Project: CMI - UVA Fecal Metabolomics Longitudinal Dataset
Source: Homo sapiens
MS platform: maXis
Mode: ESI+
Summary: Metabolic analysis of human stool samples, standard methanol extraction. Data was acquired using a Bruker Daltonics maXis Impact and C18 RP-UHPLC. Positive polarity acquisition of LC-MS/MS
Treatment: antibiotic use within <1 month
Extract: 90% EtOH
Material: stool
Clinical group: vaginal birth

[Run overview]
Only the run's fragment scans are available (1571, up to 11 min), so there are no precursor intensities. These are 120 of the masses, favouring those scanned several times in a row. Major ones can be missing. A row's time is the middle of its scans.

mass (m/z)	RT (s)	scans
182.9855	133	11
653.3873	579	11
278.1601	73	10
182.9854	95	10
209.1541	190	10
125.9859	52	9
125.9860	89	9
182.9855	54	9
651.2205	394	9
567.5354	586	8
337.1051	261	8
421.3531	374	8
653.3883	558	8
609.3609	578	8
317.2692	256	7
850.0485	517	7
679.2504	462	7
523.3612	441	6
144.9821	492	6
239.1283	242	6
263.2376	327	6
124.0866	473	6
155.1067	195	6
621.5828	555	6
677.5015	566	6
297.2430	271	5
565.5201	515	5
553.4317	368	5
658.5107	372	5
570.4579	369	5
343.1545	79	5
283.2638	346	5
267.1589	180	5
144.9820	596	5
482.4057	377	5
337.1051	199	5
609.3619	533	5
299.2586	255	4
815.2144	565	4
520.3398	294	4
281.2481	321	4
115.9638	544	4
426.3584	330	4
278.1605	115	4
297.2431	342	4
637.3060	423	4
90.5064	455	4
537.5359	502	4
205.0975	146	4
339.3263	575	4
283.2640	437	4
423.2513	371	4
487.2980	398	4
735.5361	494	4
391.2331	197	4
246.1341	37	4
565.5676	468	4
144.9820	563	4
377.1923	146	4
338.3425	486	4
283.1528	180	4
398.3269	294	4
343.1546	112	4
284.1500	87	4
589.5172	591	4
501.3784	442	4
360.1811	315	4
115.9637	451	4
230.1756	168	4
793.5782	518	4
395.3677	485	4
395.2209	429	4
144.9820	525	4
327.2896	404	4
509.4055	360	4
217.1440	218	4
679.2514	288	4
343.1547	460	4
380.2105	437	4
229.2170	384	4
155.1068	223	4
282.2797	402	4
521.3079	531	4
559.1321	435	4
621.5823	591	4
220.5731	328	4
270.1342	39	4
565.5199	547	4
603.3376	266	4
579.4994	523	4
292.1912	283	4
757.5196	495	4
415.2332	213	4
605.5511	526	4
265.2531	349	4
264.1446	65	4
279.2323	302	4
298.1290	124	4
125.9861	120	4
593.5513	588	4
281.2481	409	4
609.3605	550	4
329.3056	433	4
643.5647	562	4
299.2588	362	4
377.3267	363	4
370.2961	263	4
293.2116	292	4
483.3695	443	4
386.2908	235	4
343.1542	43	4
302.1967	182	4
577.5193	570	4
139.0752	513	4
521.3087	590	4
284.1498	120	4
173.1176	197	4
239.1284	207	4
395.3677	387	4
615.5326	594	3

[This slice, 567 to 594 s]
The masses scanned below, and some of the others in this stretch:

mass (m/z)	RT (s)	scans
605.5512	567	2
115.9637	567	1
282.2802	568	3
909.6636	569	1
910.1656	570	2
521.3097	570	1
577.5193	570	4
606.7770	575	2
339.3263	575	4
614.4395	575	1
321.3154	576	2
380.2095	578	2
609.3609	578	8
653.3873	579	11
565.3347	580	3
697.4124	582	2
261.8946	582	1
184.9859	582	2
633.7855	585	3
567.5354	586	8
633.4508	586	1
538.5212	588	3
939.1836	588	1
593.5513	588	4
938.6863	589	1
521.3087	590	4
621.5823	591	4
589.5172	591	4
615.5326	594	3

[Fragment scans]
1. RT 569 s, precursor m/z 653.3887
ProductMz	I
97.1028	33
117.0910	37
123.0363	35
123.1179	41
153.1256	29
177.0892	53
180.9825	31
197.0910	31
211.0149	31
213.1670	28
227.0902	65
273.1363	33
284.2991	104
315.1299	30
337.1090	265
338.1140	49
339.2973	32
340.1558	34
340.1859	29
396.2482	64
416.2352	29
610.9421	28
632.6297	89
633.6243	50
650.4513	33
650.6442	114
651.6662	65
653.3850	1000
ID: Ion formula probably C35H57O11+. This scan alone may not settle the call.

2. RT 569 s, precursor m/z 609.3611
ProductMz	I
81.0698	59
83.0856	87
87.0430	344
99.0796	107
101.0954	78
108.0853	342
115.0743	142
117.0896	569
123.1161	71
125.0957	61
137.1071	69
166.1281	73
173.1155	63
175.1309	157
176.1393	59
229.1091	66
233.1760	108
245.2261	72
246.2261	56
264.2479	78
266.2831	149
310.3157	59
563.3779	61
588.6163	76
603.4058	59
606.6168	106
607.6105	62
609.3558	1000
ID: Small ions: 137.1071 C8H13N2+, 125.0957 C8H13O+, 123.1161 C9H15+, 101.0954 C6H13O+, 83.0856 C6H11+, 81.0698 C6H9+.

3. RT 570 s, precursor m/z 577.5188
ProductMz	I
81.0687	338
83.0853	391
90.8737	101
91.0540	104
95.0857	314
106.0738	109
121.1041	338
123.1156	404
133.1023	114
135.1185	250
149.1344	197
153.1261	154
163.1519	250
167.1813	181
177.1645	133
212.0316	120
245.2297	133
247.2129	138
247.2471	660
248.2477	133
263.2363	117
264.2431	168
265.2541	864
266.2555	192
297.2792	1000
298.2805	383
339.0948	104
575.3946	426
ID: Ion formula probably C37H69O4+.

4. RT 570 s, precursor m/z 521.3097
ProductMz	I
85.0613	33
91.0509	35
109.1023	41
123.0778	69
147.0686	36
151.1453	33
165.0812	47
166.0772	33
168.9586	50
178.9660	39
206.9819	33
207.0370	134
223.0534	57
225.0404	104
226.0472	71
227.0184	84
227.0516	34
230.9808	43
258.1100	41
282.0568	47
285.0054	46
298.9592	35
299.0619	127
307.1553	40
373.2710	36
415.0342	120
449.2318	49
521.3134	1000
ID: No annotation.

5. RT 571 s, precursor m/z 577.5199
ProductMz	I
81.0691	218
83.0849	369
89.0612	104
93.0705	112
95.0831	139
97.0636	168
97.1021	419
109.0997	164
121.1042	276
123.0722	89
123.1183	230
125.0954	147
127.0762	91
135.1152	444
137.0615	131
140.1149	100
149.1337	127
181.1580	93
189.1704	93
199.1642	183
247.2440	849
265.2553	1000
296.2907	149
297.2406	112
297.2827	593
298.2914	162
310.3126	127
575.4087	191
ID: Ion formula C37H69O4+; adduct and structure open. Some main peaks are unassigned, so the spectrum may be mixed.

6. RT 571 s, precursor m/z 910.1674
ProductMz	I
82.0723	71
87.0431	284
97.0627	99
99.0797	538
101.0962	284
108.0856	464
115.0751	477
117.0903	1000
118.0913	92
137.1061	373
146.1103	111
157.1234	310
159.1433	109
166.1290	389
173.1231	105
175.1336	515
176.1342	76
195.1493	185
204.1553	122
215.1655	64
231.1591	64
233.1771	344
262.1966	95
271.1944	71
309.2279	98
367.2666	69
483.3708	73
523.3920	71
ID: Small ions: 117.0903 C6H13O2+, 115.0751 C6H11O2+, 101.0962 C6H13O+, 99.0797 C6H11O+.

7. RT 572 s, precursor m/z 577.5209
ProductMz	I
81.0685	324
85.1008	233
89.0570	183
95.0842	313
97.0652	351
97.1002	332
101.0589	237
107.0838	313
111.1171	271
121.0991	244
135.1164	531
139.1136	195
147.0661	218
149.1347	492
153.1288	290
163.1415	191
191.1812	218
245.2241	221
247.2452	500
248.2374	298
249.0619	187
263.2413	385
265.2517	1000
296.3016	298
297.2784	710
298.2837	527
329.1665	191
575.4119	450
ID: Ion formula C37H69O4+; adduct and structure open. This scan alone may not settle the call.

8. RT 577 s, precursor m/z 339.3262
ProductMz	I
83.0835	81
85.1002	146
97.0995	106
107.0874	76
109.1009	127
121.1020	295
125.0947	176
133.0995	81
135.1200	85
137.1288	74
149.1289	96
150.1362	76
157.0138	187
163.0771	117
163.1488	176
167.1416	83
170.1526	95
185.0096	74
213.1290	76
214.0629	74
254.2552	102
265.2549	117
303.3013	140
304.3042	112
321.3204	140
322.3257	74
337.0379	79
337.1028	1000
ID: Ion formula probably C22H43O2+.

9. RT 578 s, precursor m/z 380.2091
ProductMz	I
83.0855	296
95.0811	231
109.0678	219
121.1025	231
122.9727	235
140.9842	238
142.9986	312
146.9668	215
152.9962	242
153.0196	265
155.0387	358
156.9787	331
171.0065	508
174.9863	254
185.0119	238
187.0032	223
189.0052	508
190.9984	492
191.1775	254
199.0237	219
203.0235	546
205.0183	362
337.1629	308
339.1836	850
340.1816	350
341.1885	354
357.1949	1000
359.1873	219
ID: Small ions: 83.0855 C6H11+.

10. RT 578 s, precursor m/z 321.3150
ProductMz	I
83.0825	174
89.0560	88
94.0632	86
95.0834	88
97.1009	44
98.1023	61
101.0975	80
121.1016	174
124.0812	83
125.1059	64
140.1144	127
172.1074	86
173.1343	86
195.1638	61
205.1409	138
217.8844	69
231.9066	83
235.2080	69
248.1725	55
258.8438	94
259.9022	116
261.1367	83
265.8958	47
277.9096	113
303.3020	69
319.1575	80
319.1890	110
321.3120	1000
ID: Small ions: 97.1009 C7H13+.

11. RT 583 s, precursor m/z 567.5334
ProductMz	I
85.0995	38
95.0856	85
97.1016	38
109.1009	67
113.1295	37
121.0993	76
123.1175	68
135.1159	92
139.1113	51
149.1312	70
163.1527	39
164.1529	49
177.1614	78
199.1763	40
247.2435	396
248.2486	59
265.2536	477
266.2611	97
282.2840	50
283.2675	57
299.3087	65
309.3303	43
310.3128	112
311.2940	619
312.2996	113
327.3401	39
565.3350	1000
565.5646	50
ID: Ion formula probably C36H71O4+. This scan alone may not settle the call.

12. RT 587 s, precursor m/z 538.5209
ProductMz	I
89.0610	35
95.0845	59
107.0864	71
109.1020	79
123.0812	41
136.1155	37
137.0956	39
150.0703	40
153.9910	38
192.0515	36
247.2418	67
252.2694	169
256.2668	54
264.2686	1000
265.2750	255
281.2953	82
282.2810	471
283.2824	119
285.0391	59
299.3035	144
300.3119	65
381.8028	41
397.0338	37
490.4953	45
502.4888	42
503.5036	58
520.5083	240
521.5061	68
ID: Likely formula C34H67NO3 ([M+H]+, ion C34H68NO3+). Estimated probability 0.91. Likely class: Sphingolipids. This scan alone may not settle the call.
Fragment ions: m/z 520.5083 C34H66NO2+ (loss of H2O) | m/z 264.2686 C18H34N+ | m/z 247.2418 C18H31+ | m/z 95.0845 C7H11+

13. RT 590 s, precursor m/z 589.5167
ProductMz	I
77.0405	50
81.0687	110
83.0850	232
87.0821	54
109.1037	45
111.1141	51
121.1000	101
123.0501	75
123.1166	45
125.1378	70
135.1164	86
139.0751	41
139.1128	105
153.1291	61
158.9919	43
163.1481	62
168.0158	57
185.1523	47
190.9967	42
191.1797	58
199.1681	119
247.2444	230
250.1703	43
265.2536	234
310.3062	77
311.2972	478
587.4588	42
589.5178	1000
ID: Ion formula C36H70NaO4+; adduct and structure open. Another ion of the same compound would help confirm this.

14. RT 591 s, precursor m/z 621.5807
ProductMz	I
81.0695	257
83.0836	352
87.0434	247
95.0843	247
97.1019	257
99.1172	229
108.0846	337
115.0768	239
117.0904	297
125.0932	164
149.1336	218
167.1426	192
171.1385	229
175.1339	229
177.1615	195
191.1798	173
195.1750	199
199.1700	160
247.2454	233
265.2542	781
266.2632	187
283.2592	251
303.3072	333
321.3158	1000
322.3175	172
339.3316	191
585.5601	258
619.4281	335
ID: Ion formula C40H77O4+; adduct and structure open.

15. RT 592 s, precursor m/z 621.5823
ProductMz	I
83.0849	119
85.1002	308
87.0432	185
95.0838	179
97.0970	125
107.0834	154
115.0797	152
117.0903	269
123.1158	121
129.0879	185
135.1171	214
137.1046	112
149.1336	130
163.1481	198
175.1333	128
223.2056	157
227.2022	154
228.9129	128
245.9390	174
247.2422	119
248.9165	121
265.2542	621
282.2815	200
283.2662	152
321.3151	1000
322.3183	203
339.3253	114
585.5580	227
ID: Ion formula C40H77O4+; adduct and structure open. Estimated probability 0.97. Likely class: Fatty Acyls.
Fragment ions: m/z 585.5580 C40H73O2+ (loss of 2 H2O) | m/z 339.3253 C22H43O2+ | m/z 321.3151 C22H41O+ | m/z 247.2422 C18H31+ | m/z 223.2056 C15H27O+ | m/z 175.1333 C9H19O3+ | m/z 163.1481 C12H19+ | m/z 135.1171 C10H15+ | m/z 123.1158 C9H15+ | m/z 117.0903 C6H13O2+ | m/z 87.0432 C4H7O2+ | m/z 85.1002 C6H13+ | m/z 83.0849 C6H11+

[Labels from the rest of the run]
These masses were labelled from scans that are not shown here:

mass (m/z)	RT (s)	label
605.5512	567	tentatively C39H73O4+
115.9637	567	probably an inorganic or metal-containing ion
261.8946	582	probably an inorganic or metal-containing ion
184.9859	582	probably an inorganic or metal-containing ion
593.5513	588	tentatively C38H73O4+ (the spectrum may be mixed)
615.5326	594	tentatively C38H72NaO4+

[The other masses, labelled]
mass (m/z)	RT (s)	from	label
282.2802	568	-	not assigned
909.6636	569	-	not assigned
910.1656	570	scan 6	not assigned
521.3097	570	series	probably an ethoxylated polymer, one of a series with steps of C2H4O
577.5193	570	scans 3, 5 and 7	tentatively C37H69O4+
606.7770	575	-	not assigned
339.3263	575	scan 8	tentatively C22H43O2+
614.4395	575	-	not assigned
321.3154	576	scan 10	not assigned
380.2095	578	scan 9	not assigned
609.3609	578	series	probably an ethoxylated polymer, one of a series with steps of C2H4O
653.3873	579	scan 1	tentatively C35H57O11+, in a PEG-type series, so probably a contaminant
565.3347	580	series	probably an ethoxylated polymer, one of a series with steps of C2H4O
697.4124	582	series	probably an ethoxylated polymer, one of a series with steps of C2H4O
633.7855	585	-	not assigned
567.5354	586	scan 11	tentatively C36H71O4+
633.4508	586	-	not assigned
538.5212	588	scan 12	probably C34H67NO3 [M+H]+
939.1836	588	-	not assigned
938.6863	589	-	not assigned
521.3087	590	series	probably an ethoxylated polymer, one of a series with steps of C2H4O
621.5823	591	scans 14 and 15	probably C40H77O4+
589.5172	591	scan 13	probably C36H70NaO4+